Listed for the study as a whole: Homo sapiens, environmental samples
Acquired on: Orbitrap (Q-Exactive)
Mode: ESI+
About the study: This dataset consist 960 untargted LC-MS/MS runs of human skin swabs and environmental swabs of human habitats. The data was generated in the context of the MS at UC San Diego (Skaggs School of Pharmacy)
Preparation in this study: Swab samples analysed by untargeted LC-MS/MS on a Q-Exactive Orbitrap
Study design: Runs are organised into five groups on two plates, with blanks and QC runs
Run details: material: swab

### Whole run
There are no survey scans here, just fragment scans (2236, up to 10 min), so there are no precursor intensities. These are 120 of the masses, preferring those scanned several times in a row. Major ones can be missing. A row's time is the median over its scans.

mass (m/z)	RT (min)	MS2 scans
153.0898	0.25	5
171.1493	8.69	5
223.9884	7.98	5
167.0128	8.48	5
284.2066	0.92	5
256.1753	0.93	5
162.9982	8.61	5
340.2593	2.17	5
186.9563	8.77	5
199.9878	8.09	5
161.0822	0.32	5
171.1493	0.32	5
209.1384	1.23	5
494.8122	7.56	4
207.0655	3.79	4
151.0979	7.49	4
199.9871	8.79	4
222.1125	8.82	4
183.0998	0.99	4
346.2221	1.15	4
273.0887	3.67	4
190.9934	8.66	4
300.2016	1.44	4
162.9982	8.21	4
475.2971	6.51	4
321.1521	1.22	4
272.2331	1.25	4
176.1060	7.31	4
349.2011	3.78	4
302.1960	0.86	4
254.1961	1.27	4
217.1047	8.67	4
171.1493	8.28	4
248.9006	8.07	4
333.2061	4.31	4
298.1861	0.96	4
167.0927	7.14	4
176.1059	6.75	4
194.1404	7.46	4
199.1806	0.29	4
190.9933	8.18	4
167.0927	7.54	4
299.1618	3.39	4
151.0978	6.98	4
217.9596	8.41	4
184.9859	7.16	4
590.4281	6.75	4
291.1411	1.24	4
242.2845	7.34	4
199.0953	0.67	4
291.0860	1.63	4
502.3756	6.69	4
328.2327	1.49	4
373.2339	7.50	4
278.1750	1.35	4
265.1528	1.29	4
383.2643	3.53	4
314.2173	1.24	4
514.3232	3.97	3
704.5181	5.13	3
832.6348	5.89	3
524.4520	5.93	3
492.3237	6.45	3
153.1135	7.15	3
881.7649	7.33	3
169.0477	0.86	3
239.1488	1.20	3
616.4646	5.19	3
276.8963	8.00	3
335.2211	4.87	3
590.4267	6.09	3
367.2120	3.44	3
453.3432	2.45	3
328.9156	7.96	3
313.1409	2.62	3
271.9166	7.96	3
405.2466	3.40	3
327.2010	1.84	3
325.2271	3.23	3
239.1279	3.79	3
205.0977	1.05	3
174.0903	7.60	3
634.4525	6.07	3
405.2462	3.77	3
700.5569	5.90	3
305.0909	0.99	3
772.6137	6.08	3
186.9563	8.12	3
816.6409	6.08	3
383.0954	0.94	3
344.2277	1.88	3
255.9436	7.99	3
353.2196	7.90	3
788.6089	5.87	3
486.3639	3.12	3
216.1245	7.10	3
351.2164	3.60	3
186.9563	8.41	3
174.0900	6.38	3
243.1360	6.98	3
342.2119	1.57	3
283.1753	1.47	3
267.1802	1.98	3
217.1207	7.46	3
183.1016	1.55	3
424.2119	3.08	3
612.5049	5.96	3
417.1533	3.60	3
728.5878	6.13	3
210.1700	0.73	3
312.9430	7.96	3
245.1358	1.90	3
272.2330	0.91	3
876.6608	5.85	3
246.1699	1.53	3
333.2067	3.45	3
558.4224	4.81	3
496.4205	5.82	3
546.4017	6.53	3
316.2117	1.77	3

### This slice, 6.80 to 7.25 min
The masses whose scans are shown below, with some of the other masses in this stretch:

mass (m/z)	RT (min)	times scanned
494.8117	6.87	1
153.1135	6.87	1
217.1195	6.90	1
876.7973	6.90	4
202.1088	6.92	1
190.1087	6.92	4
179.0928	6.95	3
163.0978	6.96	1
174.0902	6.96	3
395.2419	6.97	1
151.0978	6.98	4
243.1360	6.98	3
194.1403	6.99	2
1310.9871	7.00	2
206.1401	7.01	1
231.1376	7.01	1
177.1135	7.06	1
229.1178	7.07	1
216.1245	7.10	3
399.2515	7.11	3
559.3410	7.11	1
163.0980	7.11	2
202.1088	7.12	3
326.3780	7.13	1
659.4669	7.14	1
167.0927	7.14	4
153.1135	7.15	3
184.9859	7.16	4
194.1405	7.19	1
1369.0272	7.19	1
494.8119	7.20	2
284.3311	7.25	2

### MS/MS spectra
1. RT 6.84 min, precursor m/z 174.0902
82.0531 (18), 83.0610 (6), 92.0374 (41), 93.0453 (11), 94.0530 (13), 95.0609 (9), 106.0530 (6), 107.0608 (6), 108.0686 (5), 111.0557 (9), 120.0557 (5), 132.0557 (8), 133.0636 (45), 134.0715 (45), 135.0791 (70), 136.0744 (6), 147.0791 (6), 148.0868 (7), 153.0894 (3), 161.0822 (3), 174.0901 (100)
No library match. No confident formula. Low-mass fragments fit 134.0715 C7H8N3+, 132.0557 C7H6N3+, 120.0557 C6H6N3+, 107.0608 C6H7N2+.

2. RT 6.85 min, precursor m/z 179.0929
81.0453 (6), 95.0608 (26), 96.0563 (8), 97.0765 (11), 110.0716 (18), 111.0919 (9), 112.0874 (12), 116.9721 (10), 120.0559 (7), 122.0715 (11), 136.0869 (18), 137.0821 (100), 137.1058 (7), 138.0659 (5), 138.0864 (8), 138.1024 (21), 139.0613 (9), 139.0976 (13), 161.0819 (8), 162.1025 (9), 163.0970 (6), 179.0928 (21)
C8H11N4O+; most likely C8H10N4O as [M+H]+. No structure assigned.
Fragment ions: 179.0928 C8H11N4O+ (precursor); 161.0819 C8H9N4+; 139.0613 C5H7N4O+; 138.0659 C6H8N3O+; 137.0821 C6H9N4+; 136.0869 C7H10N3+; 122.0715 C6H8N3+; 120.0559 C6H6N3+; 112.0874 C5H10N3+; 111.0919 C6H11N2+; 110.0716 C5H8N3+; 97.0765 C5H9N2+; 96.0563 C4H6N3+; 95.0608 C5H7N2+; 81.0453 C4H5N2+

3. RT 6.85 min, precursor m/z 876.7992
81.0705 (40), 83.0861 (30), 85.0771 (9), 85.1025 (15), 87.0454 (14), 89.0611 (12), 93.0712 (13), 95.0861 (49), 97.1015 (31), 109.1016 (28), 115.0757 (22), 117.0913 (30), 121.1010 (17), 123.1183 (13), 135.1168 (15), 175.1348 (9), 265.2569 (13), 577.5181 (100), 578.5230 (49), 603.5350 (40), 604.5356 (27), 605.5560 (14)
Lipid: TG 52:2 (C55H102O6, [M+NH4]+).
Fragment ions: 603.5350 C39H71O4+; 577.5181 C37H69O4+; 135.1168 C10H15+; 121.1010 C9H13+; 117.0913 C6H13O2+; 115.0757 C6H11O2+; 109.1016 C8H13+; 97.1015 C7H13+; 95.0861 C7H11+; 83.0861 C6H11+; 81.0705 C6H9+

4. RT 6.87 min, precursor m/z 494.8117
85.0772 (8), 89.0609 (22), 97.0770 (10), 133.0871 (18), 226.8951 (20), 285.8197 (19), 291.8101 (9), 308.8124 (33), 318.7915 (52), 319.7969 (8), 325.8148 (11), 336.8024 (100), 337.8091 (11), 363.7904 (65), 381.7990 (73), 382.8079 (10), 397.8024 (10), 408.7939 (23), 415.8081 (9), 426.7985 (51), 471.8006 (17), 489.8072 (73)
Likely inorganic or metal-containing ion.

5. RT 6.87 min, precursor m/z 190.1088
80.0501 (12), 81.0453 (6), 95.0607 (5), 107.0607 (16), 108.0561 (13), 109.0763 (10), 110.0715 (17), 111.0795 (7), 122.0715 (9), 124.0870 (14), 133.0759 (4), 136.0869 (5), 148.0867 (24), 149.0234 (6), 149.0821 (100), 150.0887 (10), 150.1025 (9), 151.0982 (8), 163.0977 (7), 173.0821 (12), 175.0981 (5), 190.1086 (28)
The ion is C9H12N5+.
Fragment ions: 190.1086 C9H12N5+ (precursor); 173.0821 C9H9N4+; 163.0977 C8H11N4+; 151.0982 C7H11N4+; 150.1025 C8H12N3+; 149.0821 C7H9N4+; 148.0867 C8H10N3+; 136.0869 C7H10N3+; 124.0870 C6H10N3+; 122.0715 C6H8N3+; 110.0715 C5H8N3+; 109.0763 C6H9N2+; 108.0561 C5H6N3+; 107.0607 C6H7N2+; 95.0607 C5H7N2+; 81.0453 C4H5N2+; 80.0501 C5H6N+

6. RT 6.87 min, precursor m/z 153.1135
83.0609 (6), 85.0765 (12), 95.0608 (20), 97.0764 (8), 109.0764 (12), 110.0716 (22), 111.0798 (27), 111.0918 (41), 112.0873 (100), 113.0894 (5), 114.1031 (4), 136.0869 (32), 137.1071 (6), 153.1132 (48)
The ion is C7H13N4+.
Fragment ions: 153.1132 C7H13N4+ (precursor); 136.0869 C7H10N3+; 114.1031 C5H12N3+; 112.0873 C5H10N3+; 111.0918 C6H11N2+; 110.0716 C5H8N3+; 109.0764 C6H9N2+; 97.0764 C5H9N2+; 95.0608 C5H7N2+; 85.0765 C4H9N2+; 83.0609 C4H7N2+

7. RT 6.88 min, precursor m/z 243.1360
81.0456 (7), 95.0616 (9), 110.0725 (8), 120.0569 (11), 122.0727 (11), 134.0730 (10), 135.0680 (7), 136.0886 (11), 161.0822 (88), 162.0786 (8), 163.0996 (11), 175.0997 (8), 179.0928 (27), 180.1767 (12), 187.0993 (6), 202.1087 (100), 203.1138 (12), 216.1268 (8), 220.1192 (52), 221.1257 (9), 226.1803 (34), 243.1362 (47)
The ion is C12H15N6+. This ion alone may not settle the call.

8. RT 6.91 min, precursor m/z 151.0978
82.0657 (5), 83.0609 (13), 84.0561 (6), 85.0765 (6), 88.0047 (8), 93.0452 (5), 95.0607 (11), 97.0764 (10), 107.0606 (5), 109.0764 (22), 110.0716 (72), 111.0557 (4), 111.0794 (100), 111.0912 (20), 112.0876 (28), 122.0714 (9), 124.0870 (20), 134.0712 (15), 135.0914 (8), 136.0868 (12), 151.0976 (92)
The ion is C7H11N4+.
Fragment ions: 151.0976 C7H11N4+ (precursor); 134.0712 C7H8N3+; 124.0870 C6H10N3+; 122.0714 C6H8N3+; 112.0876 C5H10N3+; 111.0912 C6H11N2+; 110.0716 C5H8N3+; 109.0764 C6H9N2+; 107.0606 C6H7N2+; 97.0764 C5H9N2+; 95.0607 C5H7N2+; 93.0452 C5H5N2+; 85.0765 C4H9N2+; 84.0561 C3H6N3+; 83.0609 C4H7N2+; 82.0657 C5H8N+

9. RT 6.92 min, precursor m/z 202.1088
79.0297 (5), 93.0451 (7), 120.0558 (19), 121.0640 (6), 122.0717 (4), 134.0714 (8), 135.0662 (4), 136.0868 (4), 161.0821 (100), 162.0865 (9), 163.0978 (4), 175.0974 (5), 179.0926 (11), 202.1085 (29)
The ion is C10H12N5+.
Fragment ions: 202.1085 C10H12N5+ (precursor); 175.0974 C9H11N4+; 163.0978 C8H11N4+; 161.0821 C8H9N4+; 136.0868 C7H10N3+; 135.0662 C6H7N4+; 134.0714 C7H8N3+; 122.0717 C6H8N3+; 120.0558 C6H6N3+; 93.0451 C5H5N2+; 79.0297 C4H3N2+

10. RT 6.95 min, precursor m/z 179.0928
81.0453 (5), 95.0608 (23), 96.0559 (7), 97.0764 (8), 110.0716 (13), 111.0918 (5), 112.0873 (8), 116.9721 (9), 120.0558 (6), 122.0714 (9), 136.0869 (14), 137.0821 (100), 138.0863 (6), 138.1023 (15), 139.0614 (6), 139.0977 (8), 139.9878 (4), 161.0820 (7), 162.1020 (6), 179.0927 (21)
C8H11N4O+; most likely C8H10N4O as [M+H]+. No structure assigned.
Fragment ions: 179.0927 C8H11N4O+ (precursor); 161.0820 C8H9N4+; 139.0614 C5H7N4O+; 137.0821 C6H9N4+; 136.0869 C7H10N3+; 122.0714 C6H8N3+; 120.0558 C6H6N3+; 112.0873 C5H10N3+; 111.0918 C6H11N2+; 110.0716 C5H8N3+; 97.0764 C5H9N2+; 96.0559 C4H6N3+; 95.0608 C5H7N2+; 81.0453 C4H5N2+

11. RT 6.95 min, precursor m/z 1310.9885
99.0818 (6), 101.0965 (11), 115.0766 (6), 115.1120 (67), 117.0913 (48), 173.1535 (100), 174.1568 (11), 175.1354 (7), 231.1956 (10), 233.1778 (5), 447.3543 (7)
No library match. No confident formula. Low-mass fragments fit 117.0913 C6H13O2+, 115.1120 C7H15O+, 101.0965 C6H13O+.

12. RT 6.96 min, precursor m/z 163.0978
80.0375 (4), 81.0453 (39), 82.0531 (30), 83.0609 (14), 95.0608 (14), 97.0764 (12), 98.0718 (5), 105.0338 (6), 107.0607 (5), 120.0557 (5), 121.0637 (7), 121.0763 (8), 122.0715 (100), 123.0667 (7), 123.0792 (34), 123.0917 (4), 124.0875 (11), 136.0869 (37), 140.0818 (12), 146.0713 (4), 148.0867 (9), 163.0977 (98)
The ion is C8H11N4+.
Fragment ions: 163.0977 C8H11N4+ (precursor); 146.0713 C8H8N3+; 136.0869 C7H10N3+; 124.0875 C6H10N3+; 123.0917 C7H11N2+; 123.0792 C6H9N3+•; 123.0667 C5H7N4+; 122.0715 C6H8N3+; 121.0763 C7H9N2+; 120.0557 C6H6N3+; 107.0607 C6H7N2+; 98.0718 C4H8N3+; 97.0764 C5H9N2+; 95.0608 C5H7N2+; 83.0609 C4H7N2+; 81.0453 C4H5N2+

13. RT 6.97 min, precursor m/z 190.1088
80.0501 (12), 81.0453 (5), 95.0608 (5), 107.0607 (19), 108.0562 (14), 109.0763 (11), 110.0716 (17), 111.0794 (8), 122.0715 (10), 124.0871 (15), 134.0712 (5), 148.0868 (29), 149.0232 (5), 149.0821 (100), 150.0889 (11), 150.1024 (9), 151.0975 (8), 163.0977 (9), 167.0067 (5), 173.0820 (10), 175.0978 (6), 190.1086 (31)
The ion is C9H12N5+.
Fragment ions: 190.1086 C9H12N5+ (precursor); 173.0820 C9H9N4+; 163.0977 C8H11N4+; 151.0975 C7H11N4+; 150.1024 C8H12N3+; 149.0821 C7H9N4+; 148.0868 C8H10N3+; 134.0712 C7H8N3+; 124.0871 C6H10N3+; 122.0715 C6H8N3+; 110.0716 C5H8N3+; 109.0763 C6H9N2+; 108.0562 C5H6N3+; 107.0607 C6H7N2+; 95.0608 C5H7N2+; 81.0453 C4H5N2+; 80.0501 C5H6N+

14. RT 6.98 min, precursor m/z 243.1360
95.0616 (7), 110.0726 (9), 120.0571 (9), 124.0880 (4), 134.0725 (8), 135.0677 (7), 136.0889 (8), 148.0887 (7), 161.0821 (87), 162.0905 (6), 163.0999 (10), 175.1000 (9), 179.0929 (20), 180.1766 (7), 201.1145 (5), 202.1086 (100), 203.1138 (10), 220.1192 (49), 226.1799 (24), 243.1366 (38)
The ion is C12H15N6+. This ion alone may not settle the call.
Fragment ions: 243.1366 C12H15N6+ (precursor); 202.1086 C10H12N5+; 201.1145 C11H13N4+; 161.0821 C8H9N4+; 135.0677 C6H7N4+; 124.0880 C6H10N3+

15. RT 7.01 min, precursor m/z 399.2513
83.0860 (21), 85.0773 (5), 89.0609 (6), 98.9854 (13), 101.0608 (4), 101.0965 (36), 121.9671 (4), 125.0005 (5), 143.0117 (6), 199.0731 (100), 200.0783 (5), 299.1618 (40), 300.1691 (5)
Best structure, with high confidence: Tri(butoxyethyl)phosphate, CCCCOCCOP(=O)(OCCOCCCC)OCCOCCCC (C18H39O7P, [M+H]+). Likely class: Organic phosphoric acids and derivatives.
Possible structures for C18H39O7P [M+H]+ (probability): Tri(butoxyethyl)phosphate, CCCCOCCOP(=O)(OCCOCCCC)OCCOCCCC (0.93); other (0.07)
Fragment ions: 299.1618 C12H28O6P+; 199.0731 C6H16O5P+; 125.0005 C2H6O4P+; 101.0965 C6H13O+; 101.0608 C5H9O2+; 83.0860 C6H11+

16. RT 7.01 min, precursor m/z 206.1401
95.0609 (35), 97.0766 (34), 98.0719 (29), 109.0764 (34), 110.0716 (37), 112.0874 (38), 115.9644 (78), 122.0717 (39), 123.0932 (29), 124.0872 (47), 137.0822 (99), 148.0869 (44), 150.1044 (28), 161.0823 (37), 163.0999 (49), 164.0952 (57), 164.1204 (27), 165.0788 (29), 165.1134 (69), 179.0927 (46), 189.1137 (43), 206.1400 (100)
Tentative composition C10H16N5+.
Fragment ions: 206.1400 C10H16N5+ (precursor); 189.1137 C10H13N4+; 165.1134 C8H13N4+; 161.0823 C8H9N4+; 148.0869 C8H10N3+; 137.0822 C6H9N4+; 124.0872 C6H10N3+; 122.0717 C6H8N3+; 112.0874 C5H10N3+; 110.0716 C5H8N3+; 109.0764 C6H9N2+; 98.0719 C4H8N3+; 97.0766 C5H9N2+; 95.0609 C5H7N2+

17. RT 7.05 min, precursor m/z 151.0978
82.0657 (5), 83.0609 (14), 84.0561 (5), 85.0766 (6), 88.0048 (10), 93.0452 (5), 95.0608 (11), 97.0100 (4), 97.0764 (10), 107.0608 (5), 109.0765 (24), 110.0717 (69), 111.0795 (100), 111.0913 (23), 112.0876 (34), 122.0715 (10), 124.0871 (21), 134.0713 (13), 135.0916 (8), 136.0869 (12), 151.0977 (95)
The ion is C7H11N4+.
Fragment ions: 151.0977 C7H11N4+ (precursor); 134.0713 C7H8N3+; 124.0871 C6H10N3+; 122.0715 C6H8N3+; 112.0876 C5H10N3+; 111.0913 C6H11N2+; 110.0717 C5H8N3+; 109.0765 C6H9N2+; 107.0608 C6H7N2+; 97.0764 C5H9N2+; 95.0608 C5H7N2+; 93.0452 C5H5N2+; 85.0766 C4H9N2+; 84.0561 C3H6N3+; 83.0609 C4H7N2+; 82.0657 C5H8N+

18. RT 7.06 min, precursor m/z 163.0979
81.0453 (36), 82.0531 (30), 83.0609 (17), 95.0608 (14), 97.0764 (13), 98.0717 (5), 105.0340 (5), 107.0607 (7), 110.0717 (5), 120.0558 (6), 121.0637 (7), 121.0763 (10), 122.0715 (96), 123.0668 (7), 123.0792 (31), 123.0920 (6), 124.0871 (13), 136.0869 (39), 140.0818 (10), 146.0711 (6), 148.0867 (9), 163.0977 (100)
The ion is C8H11N4+.
Fragment ions: 163.0977 C8H11N4+ (precursor); 146.0711 C8H8N3+; 136.0869 C7H10N3+; 124.0871 C6H10N3+; 123.0920 C7H11N2+; 123.0792 C6H9N3+•; 123.0668 C5H7N4+; 122.0715 C6H8N3+; 121.0763 C7H9N2+; 120.0558 C6H6N3+; 110.0717 C5H8N3+; 107.0607 C6H7N2+; 98.0717 C4H8N3+; 97.0764 C5H9N2+; 95.0608 C5H7N2+; 83.0609 C4H7N2+; 81.0453 C4H5N2+

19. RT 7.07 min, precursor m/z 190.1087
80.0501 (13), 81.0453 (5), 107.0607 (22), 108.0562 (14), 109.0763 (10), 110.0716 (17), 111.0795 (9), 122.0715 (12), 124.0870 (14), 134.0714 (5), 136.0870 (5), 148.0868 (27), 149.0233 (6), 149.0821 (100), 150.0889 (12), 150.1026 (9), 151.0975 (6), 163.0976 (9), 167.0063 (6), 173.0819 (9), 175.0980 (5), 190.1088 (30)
The ion is C9H12N5+.
Fragment ions: 190.1088 C9H12N5+ (precursor); 173.0819 C9H9N4+; 163.0976 C8H11N4+; 151.0975 C7H11N4+; 150.1026 C8H12N3+; 149.0821 C7H9N4+; 148.0868 C8H10N3+; 136.0870 C7H10N3+; 134.0714 C7H8N3+; 124.0870 C6H10N3+; 122.0715 C6H8N3+; 110.0716 C5H8N3+; 109.0763 C6H9N2+; 108.0562 C5H6N3+; 107.0607 C6H7N2+; 81.0453 C4H5N2+; 80.0501 C5H6N+

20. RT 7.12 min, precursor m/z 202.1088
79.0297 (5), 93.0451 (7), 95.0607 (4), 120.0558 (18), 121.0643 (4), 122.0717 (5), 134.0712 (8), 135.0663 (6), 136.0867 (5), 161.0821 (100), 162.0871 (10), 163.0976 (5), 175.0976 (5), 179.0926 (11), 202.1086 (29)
The ion is C10H12N5+.
Fragment ions: 202.1086 C10H12N5+ (precursor); 175.0976 C9H11N4+; 163.0976 C8H11N4+; 161.0821 C8H9N4+; 136.0867 C7H10N3+; 135.0663 C6H7N4+; 134.0712 C7H8N3+; 122.0717 C6H8N3+; 120.0558 C6H6N3+; 95.0607 C5H7N2+; 93.0451 C5H5N2+; 79.0297 C4H3N2+

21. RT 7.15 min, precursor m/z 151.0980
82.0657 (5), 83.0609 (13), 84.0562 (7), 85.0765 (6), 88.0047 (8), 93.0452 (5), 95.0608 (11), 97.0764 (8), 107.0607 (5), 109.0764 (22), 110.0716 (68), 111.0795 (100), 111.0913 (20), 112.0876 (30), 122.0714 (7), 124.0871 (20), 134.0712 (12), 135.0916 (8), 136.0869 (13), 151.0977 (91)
The ion is C7H11N4+.
Fragment ions: 151.0977 C7H11N4+ (precursor); 134.0712 C7H8N3+; 124.0871 C6H10N3+; 122.0714 C6H8N3+; 112.0876 C5H10N3+; 111.0913 C6H11N2+; 110.0716 C5H8N3+; 109.0764 C6H9N2+; 107.0607 C6H7N2+; 97.0764 C5H9N2+; 95.0608 C5H7N2+; 93.0452 C5H5N2+; 85.0765 C4H9N2+; 84.0562 C3H6N3+; 83.0609 C4H7N2+; 82.0657 C5H8N+

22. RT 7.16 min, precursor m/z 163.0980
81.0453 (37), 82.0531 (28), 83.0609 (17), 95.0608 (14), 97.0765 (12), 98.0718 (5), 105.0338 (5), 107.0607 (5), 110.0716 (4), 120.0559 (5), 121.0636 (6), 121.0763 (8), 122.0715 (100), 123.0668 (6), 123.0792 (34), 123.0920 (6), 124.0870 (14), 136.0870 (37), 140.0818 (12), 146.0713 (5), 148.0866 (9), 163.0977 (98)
The ion is C8H11N4+.
Fragment ions: 163.0977 C8H11N4+ (precursor); 146.0713 C8H8N3+; 136.0870 C7H10N3+; 124.0870 C6H10N3+; 123.0920 C7H11N2+; 123.0792 C6H9N3+•; 123.0668 C5H7N4+; 122.0715 C6H8N3+; 121.0763 C7H9N2+; 120.0559 C6H6N3+; 110.0716 C5H8N3+; 107.0607 C6H7N2+; 98.0718 C4H8N3+; 97.0765 C5H9N2+; 95.0608 C5H7N2+; 83.0609 C4H7N2+; 81.0453 C4H5N2+

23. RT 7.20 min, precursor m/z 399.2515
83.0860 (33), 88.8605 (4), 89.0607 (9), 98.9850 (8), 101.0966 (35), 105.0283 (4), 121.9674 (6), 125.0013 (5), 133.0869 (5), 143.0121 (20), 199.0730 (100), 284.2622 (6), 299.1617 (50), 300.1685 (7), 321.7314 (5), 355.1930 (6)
Best structure, with high confidence: Tri(butoxyethyl)phosphate, CCCCOCCOP(=O)(OCCOCCCC)OCCOCCCC (C18H39O7P, [M+H]+). Likely class: Organic phosphoric acids and derivatives.
Possible structures for C18H39O7P [M+H]+ (probability): Tri(butoxyethyl)phosphate, CCCCOCCOP(=O)(OCCOCCCC)OCCOCCCC (0.93); other (0.07)
Fragment ions: 299.1617 C12H28O6P+; 199.0730 C6H16O5P+; 101.0966 C6H13O+; 98.9850 H4O4P+; 89.0607 C4H9O2+; 83.0860 C6H11+

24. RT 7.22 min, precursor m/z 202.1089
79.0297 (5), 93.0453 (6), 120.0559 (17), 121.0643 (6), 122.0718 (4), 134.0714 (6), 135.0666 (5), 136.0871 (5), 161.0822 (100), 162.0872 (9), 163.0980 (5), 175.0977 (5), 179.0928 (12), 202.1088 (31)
The ion is C10H12N5+.
Fragment ions: 202.1088 C10H12N5+ (precursor); 175.0977 C9H11N4+; 163.0980 C8H11N4+; 161.0822 C8H9N4+; 136.0871 C7H10N3+; 135.0666 C6H7N4+; 134.0714 C7H8N3+; 122.0718 C6H8N3+; 120.0559 C6H6N3+; 93.0453 C5H5N2+; 79.0297 C4H3N2+

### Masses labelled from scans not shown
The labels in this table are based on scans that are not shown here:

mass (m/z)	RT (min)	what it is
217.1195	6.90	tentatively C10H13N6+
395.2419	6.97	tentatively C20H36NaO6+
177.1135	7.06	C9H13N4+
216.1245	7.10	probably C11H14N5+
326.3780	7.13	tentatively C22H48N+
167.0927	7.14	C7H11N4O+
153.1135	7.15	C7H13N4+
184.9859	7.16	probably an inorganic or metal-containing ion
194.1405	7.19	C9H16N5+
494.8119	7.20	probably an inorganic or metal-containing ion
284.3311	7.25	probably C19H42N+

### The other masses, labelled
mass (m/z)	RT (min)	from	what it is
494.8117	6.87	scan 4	probably an inorganic or metal-containing ion
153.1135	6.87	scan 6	C7H13N4+
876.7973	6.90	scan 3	TG 52:2, C55H102O6 [M+NH4]+
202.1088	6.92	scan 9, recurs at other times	C10H12N5+ (perhaps background, or a peak's tail)
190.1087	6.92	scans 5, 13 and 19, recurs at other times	C9H12N5+ (perhaps background, or a peak's tail)
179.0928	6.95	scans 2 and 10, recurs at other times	probably C8H10N4O [M+H]+ (perhaps background, or a peak's tail)
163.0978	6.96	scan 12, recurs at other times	C8H11N4+ (perhaps background, or a peak's tail)
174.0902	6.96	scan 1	no label
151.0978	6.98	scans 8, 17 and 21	C7H11N4+
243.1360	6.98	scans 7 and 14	probably C12H15N6+
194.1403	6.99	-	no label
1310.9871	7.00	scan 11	no label
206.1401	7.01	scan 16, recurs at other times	tentatively C10H16N5+ (perhaps background, or a peak's tail)
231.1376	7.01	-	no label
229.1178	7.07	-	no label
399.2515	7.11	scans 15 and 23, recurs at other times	Tri(butoxyethyl)phosphate, C18H39O7P [M+H]+, usually a lab contaminant (perhaps background, or a peak's tail)
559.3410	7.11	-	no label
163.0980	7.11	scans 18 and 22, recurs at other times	C8H11N4+ (perhaps background, or a peak's tail)
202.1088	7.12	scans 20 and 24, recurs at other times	C10H12N5+ (perhaps background, or a peak's tail)
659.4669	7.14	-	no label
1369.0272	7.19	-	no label